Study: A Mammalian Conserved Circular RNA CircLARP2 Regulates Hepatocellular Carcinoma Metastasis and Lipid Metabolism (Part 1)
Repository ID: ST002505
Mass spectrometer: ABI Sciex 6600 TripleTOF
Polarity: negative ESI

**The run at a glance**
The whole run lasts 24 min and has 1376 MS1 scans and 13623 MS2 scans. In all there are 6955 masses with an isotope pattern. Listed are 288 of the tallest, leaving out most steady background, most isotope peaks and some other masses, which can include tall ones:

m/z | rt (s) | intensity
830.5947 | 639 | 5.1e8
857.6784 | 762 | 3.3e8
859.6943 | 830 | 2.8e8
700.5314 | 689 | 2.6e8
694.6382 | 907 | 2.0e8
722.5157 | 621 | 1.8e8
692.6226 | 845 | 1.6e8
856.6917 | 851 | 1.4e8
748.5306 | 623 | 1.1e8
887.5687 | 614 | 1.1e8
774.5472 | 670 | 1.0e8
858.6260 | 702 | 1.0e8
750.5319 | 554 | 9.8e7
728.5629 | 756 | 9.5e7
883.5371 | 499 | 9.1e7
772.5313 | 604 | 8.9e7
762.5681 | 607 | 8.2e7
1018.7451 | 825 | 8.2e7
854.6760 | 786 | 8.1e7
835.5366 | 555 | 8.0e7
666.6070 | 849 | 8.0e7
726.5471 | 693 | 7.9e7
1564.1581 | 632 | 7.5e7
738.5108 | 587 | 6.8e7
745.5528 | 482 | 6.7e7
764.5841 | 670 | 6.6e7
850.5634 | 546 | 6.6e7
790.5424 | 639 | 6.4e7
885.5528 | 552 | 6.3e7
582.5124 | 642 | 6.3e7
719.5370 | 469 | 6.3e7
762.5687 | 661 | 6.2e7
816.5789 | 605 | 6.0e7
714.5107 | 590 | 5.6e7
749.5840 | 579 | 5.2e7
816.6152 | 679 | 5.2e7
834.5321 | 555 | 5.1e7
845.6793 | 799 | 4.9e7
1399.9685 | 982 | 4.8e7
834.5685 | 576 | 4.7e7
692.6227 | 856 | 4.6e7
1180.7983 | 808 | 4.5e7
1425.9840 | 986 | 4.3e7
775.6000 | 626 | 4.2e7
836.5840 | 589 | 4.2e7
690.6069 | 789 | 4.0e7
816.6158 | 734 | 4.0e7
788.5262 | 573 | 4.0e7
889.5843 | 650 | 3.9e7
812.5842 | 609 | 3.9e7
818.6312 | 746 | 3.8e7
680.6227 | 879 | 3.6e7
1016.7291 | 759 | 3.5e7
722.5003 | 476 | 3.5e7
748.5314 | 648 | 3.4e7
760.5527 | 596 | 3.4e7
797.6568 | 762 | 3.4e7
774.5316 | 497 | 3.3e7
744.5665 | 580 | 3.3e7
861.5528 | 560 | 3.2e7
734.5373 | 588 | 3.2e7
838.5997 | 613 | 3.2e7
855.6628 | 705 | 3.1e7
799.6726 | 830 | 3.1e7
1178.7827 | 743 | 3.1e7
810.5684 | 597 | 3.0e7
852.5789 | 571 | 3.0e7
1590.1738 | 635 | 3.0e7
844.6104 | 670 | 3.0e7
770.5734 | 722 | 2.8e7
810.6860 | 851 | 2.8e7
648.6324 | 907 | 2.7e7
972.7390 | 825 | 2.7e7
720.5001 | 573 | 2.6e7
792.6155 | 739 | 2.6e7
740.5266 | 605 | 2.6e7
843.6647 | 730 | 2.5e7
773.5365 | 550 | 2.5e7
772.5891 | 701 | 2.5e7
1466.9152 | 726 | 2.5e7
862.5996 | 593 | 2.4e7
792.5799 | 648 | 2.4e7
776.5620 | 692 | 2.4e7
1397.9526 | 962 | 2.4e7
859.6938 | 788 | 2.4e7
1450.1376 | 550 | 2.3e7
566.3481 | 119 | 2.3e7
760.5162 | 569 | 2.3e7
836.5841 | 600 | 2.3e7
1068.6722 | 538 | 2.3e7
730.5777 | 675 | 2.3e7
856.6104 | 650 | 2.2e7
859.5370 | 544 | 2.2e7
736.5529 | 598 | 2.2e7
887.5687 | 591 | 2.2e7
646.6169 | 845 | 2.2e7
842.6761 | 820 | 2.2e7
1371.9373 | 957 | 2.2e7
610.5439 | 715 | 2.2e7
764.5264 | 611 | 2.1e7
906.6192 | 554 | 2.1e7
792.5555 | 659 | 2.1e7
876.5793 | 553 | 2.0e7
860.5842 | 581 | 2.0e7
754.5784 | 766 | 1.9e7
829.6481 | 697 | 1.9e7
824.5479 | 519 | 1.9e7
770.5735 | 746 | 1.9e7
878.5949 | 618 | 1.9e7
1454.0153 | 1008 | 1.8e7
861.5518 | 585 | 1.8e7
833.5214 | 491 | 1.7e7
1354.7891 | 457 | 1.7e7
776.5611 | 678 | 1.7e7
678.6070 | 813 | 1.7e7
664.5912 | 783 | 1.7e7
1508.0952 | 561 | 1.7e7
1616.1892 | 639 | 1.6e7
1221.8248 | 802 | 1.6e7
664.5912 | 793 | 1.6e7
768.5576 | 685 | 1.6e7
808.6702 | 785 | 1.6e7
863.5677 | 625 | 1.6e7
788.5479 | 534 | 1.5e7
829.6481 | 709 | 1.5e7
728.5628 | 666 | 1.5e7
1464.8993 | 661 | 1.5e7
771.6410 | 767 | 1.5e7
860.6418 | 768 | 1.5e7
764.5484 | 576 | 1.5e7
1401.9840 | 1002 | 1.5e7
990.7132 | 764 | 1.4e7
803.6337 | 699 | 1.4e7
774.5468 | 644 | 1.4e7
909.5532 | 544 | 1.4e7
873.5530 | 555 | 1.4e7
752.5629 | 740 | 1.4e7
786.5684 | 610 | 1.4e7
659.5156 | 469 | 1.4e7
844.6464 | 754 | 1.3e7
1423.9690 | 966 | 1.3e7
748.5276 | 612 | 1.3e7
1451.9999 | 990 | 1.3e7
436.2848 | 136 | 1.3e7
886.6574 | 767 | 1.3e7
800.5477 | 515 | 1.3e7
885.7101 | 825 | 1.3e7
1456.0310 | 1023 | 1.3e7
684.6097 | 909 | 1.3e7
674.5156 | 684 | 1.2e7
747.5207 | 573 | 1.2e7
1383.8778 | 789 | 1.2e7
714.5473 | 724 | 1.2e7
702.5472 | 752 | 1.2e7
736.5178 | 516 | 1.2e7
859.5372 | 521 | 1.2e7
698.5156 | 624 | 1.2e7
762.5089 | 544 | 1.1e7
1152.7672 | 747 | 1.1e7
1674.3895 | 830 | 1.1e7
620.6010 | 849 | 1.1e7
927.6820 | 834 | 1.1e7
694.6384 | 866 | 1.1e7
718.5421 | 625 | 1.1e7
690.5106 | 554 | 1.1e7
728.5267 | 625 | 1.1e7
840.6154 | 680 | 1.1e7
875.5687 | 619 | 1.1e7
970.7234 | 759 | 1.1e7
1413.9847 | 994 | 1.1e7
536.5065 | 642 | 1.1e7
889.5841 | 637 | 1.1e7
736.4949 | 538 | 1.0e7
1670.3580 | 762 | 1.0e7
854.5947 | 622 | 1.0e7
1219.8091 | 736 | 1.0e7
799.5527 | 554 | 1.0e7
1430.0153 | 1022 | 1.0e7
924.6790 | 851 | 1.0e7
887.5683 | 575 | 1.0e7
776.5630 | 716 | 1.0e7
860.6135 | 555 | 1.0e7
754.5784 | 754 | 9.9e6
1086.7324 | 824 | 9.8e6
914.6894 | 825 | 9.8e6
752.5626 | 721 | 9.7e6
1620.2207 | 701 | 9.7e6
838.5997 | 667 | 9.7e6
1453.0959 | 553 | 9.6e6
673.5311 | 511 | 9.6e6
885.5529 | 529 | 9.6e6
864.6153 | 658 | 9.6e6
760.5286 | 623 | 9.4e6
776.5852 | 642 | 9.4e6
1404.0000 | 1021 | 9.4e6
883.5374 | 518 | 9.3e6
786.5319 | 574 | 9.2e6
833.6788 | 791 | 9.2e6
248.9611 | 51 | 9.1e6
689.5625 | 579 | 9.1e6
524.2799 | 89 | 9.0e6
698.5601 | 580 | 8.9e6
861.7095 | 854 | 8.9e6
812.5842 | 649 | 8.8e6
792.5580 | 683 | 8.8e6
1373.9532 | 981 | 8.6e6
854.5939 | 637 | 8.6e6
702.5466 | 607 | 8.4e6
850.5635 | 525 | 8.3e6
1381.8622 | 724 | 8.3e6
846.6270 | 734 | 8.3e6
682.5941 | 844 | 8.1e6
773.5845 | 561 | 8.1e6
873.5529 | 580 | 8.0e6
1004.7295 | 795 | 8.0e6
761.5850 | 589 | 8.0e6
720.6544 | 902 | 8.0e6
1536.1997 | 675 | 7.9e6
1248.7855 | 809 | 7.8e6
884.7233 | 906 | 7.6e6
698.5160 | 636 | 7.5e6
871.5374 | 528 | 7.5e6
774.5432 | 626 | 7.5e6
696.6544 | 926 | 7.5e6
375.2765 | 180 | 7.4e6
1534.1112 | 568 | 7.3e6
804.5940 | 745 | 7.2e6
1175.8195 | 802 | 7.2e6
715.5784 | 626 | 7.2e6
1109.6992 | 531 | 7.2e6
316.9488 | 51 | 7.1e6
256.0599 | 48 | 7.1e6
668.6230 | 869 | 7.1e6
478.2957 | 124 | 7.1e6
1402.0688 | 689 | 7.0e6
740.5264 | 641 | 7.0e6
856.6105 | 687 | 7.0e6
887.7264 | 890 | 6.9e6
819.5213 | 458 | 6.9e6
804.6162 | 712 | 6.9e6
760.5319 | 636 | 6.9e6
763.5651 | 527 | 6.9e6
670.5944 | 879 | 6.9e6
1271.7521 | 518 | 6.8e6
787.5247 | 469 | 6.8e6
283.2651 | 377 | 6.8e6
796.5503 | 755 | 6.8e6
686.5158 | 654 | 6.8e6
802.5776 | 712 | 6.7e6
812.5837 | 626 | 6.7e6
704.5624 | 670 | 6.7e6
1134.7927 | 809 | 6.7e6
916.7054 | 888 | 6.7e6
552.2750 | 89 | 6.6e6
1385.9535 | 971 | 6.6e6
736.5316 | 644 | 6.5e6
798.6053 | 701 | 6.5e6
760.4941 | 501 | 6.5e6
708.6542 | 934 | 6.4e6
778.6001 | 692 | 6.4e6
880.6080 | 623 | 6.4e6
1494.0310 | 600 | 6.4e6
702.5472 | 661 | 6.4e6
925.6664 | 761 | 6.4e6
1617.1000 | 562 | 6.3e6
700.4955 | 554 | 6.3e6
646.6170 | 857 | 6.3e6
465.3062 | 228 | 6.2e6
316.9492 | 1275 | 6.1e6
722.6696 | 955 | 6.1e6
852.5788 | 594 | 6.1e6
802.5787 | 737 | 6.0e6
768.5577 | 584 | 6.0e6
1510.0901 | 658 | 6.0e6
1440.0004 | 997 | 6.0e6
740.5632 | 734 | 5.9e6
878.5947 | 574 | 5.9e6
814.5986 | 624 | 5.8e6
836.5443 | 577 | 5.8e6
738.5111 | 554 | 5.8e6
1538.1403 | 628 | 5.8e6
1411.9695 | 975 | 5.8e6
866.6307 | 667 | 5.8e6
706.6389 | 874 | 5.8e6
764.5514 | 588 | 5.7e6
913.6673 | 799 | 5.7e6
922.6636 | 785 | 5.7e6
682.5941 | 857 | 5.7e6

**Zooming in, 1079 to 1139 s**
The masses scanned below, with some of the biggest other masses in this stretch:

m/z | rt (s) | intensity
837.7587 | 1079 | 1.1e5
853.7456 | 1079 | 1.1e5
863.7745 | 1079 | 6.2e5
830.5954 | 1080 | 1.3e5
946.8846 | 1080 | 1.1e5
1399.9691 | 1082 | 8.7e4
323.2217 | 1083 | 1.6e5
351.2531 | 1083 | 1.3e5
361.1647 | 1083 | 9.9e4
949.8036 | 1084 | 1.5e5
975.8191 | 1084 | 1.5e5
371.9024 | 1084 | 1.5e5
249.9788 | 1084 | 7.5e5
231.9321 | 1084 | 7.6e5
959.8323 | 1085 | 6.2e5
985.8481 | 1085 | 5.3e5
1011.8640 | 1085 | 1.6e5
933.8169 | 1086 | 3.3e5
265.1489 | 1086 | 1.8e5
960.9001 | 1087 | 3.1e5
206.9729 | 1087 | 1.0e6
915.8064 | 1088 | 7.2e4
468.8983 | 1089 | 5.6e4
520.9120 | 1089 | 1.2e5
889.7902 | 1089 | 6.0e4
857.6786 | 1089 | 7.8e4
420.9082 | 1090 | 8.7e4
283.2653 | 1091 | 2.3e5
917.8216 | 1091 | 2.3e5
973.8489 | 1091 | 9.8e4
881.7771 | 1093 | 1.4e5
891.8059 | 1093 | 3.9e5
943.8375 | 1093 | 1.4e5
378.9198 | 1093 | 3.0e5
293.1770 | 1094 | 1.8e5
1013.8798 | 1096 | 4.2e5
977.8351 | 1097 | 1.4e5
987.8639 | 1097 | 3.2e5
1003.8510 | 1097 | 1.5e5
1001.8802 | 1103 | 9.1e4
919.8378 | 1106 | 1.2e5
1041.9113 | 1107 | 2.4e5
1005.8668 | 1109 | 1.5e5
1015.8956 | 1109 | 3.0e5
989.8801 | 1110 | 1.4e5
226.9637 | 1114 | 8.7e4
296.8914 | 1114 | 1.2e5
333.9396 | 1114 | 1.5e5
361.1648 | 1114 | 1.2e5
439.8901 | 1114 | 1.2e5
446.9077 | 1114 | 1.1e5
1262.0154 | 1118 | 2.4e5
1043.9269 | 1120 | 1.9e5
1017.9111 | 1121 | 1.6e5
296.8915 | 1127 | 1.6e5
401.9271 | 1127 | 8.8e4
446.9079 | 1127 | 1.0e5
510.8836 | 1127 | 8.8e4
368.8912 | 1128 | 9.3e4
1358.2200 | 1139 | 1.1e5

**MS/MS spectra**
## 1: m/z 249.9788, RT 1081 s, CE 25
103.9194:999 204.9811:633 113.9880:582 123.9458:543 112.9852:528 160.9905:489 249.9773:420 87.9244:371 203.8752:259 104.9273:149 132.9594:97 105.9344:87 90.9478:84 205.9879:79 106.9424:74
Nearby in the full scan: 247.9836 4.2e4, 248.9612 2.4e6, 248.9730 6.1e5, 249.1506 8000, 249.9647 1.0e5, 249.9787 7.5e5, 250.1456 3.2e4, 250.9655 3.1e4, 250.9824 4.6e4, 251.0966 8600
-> Reads as inorganic or metal-containing ion. (p = 0.80)

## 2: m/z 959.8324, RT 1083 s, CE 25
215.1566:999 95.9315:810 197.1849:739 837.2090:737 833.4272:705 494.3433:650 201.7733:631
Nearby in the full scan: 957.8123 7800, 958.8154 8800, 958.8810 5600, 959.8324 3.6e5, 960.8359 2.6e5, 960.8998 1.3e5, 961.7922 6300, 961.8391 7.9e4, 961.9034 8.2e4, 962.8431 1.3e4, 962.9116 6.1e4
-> Ion formula probably C60H111O8-. Much of the strong signal is not assigned to this ion.

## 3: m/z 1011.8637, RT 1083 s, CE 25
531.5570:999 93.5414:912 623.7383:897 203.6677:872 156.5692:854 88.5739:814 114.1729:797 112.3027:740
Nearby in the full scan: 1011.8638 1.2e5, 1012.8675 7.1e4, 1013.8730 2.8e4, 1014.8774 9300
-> Ion formula probably C64H115O8-. A better scan would help confirm this. Much of the strong signal is not assigned to this ion.

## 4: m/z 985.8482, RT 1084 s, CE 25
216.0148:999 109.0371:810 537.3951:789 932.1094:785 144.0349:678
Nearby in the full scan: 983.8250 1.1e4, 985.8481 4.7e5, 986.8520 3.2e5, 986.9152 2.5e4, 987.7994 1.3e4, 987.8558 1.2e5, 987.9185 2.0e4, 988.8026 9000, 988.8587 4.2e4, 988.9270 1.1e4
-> Ion formula probably C62H113O8-. A better scan would help confirm this. Much of the strong signal is not assigned to this ion.

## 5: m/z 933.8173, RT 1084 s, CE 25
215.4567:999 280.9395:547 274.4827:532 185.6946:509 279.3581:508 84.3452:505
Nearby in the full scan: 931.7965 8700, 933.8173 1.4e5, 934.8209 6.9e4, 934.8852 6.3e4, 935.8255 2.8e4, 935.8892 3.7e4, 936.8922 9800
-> Ion formula probably C58H109O8-. A better scan would help confirm this. Much of the strong signal is not assigned to this ion.

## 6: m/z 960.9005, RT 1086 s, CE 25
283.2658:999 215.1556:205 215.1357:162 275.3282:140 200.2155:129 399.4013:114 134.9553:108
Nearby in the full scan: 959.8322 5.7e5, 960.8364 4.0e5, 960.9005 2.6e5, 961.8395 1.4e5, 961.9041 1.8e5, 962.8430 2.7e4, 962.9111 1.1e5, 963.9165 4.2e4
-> Ion formula probably C61H118NO6-. A better scan would help confirm this. (p = 0.86) The spectrum may be mixed.
Annotated peaks: 283.2658: C18H35O2- | 399.4013: C29H51-

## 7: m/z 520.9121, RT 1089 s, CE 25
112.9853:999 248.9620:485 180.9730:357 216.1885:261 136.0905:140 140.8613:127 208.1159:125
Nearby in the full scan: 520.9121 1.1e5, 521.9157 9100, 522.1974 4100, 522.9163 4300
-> Reads as inorganic or metal-containing ion. (p = 0.80)

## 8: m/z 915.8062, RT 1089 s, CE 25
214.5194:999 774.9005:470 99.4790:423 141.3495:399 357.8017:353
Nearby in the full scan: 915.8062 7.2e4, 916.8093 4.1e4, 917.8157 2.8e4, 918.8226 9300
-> Ion formula probably C58H107O7-. A better scan would help confirm this. Much of the strong signal is not assigned to this ion.

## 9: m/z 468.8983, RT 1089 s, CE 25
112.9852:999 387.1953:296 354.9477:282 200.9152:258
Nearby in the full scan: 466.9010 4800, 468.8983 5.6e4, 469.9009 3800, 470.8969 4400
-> Reads as inorganic or metal-containing ion. (p = 0.65)

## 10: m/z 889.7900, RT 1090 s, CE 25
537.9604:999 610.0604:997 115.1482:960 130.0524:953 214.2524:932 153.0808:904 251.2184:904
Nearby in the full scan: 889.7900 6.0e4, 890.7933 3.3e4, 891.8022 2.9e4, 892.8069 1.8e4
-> Ion formula probably C56H105O7-. A better scan would help confirm this. Much of the strong signal is not assigned to this ion.

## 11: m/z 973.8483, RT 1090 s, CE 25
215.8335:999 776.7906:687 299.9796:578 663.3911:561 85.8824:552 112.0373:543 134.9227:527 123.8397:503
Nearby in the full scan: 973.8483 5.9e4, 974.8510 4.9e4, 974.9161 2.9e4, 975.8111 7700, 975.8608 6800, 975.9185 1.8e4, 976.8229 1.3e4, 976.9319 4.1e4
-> Ion formula probably C61H113O8-. Much of the strong signal is not assigned to this ion.

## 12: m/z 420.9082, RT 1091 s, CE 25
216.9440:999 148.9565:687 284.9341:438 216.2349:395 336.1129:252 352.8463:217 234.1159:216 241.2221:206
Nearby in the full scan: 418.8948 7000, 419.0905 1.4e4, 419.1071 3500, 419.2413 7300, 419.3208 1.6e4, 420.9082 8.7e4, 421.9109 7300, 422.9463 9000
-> Reads as inorganic or metal-containing ion. (p = 0.80)

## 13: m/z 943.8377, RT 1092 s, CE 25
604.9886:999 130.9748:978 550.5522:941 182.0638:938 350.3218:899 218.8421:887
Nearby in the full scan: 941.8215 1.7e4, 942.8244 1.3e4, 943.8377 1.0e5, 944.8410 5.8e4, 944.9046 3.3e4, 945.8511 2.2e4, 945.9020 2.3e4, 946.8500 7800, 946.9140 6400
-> Ion formula probably C60H111O7-. Much of the strong signal is not assigned to this ion.

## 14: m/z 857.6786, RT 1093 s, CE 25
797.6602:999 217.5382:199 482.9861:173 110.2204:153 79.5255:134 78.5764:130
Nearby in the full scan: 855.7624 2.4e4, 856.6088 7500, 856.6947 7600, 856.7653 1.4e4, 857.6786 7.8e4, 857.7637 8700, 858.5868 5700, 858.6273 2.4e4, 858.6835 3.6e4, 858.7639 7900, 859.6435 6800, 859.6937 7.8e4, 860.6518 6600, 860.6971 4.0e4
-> Composition C48H94N2O8P-; not identified further. A better scan would help confirm this.

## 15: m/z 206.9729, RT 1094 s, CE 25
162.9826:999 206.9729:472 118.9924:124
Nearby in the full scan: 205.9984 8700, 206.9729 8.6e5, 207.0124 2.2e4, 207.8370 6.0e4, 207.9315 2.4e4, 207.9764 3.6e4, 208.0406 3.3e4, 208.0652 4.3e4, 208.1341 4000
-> Reads as inorganic or metal-containing ion. (p = 0.80)

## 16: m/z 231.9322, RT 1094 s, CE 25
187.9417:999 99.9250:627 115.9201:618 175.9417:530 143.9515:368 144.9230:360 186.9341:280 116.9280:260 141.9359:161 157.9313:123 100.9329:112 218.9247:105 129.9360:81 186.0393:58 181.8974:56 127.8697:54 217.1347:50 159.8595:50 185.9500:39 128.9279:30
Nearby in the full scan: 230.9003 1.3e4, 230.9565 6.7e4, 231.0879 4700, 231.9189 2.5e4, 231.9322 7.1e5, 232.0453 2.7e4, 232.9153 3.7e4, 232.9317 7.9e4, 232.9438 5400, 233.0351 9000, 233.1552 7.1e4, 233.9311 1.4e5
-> Reads as inorganic or metal-containing ion. (p = 0.80)

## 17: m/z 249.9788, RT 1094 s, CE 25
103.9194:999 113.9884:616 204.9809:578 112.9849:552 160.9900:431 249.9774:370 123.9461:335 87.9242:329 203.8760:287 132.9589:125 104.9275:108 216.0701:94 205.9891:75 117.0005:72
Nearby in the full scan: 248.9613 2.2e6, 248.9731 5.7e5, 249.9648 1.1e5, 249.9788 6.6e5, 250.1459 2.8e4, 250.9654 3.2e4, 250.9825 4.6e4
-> Reads as inorganic or metal-containing ion. (p = 0.80)

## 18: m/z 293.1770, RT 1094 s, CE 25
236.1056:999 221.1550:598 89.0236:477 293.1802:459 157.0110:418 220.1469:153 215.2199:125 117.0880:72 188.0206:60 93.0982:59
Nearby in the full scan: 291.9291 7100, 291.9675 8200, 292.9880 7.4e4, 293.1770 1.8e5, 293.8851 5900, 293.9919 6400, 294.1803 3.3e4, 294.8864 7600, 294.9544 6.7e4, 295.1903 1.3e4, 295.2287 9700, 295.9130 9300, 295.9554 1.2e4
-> C17H25O4-; most likely C17H26O4 as [M-H]-. No structure assigned. (p = 0.97).
Annotated peaks: 220.1469: C14H20O2-• | 221.1550: C14H21O2- (loss of C3H4O2) | 236.1056: C13H16O4-• | 293.1802: precursor

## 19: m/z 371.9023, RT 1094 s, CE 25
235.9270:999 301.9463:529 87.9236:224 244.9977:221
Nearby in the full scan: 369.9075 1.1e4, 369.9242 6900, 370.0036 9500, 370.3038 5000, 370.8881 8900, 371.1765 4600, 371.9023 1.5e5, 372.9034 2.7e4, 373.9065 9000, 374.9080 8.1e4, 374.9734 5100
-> Reads as inorganic or metal-containing ion. (p = 0.65)

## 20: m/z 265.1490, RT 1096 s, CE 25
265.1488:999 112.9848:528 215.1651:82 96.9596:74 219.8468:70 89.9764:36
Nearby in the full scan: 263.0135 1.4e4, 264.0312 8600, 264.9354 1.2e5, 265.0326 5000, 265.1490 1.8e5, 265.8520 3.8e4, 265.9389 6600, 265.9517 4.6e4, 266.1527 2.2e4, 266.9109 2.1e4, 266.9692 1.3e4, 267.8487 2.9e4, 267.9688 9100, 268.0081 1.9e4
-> Ion formula probably C12H25O4S-.

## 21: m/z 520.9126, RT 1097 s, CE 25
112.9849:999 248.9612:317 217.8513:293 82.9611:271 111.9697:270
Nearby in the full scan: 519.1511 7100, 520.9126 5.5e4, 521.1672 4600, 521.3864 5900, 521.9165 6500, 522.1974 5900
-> Reads as inorganic or metal-containing ion. (p = 0.80)

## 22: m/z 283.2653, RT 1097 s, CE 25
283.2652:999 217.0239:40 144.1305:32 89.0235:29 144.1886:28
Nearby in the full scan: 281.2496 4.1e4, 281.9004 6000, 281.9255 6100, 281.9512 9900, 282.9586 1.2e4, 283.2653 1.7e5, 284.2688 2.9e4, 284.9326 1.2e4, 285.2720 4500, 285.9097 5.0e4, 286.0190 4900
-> Ion formula probably C18H35O2-.

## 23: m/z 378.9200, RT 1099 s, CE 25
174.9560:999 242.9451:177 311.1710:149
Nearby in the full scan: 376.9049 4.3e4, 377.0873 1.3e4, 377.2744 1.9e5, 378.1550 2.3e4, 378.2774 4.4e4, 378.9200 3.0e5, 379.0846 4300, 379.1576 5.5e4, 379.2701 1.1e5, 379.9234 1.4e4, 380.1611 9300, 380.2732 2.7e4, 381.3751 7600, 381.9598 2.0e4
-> Reads as inorganic or metal-containing ion. (p = 0.80)

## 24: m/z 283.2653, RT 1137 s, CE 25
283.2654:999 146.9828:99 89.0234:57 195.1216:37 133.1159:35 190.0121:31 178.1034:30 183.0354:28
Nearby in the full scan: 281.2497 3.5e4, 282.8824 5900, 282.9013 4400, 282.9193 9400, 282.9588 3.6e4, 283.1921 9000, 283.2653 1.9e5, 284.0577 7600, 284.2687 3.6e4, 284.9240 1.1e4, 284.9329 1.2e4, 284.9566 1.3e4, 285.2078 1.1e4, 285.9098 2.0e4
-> Ion formula probably C18H35O2-.

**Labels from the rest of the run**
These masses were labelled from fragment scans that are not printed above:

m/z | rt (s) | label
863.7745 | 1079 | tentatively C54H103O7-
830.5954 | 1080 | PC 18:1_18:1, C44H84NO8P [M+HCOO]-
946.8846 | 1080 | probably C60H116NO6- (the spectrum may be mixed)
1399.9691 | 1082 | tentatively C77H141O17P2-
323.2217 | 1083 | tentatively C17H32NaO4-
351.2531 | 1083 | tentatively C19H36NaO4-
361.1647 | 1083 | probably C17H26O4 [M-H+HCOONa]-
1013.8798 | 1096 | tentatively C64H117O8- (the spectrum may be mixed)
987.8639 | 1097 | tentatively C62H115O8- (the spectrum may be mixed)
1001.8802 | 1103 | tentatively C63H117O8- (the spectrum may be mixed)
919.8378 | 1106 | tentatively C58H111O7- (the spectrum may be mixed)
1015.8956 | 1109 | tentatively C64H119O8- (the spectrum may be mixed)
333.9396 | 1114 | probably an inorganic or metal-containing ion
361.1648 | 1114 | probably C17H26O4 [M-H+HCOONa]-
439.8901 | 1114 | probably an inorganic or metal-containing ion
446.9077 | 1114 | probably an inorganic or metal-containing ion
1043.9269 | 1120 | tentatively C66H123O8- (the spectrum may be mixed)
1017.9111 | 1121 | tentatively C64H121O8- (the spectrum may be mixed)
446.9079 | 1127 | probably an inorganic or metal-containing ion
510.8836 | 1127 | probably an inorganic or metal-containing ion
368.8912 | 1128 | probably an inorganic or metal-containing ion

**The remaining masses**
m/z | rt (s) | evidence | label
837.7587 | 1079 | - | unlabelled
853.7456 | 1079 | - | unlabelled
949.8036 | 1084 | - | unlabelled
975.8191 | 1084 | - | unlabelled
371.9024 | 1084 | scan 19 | probably an inorganic or metal-containing ion
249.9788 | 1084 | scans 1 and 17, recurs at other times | probably an inorganic or metal-containing ion (perhaps background, or a peak's tail)
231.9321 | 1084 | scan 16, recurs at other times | probably an inorganic or metal-containing ion (perhaps background, or a peak's tail)
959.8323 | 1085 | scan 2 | tentatively C60H111O8- (the spectrum may be mixed)
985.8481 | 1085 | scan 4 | tentatively C62H113O8- (the spectrum may be mixed)
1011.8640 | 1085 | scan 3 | tentatively C64H115O8- (the spectrum may be mixed)
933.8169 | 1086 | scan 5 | tentatively C58H109O8- (the spectrum may be mixed)
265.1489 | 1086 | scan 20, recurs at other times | tentatively C12H25O4S- (perhaps background, or a peak's tail)
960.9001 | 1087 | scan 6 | tentatively C61H118NO6- (the spectrum may be mixed)
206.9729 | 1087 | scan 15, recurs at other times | probably an inorganic or metal-containing ion (perhaps background, or a peak's tail)
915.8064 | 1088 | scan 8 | tentatively C58H107O7- (the spectrum may be mixed)
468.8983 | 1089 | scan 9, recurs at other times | probably an inorganic or metal-containing ion (perhaps background, or a peak's tail)
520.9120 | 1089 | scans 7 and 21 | probably an inorganic or metal-containing ion
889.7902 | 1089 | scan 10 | tentatively C56H105O7- (the spectrum may be mixed)
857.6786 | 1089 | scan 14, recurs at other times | probably C48H94N2O8P- (perhaps background, or a peak's tail)
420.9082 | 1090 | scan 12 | probably an inorganic or metal-containing ion
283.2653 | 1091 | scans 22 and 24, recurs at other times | tentatively C18H35O2- (perhaps background, or a peak's tail)
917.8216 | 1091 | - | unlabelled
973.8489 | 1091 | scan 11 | tentatively C61H113O8- (the spectrum may be mixed)
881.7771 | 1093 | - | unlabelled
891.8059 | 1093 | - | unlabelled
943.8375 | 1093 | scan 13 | tentatively C60H111O7- (the spectrum may be mixed)
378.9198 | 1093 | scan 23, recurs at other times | probably an inorganic or metal-containing ion (perhaps background, or a peak's tail)
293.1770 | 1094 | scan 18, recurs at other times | probably C17H26O4 [M-H]- (perhaps background, or a peak's tail)
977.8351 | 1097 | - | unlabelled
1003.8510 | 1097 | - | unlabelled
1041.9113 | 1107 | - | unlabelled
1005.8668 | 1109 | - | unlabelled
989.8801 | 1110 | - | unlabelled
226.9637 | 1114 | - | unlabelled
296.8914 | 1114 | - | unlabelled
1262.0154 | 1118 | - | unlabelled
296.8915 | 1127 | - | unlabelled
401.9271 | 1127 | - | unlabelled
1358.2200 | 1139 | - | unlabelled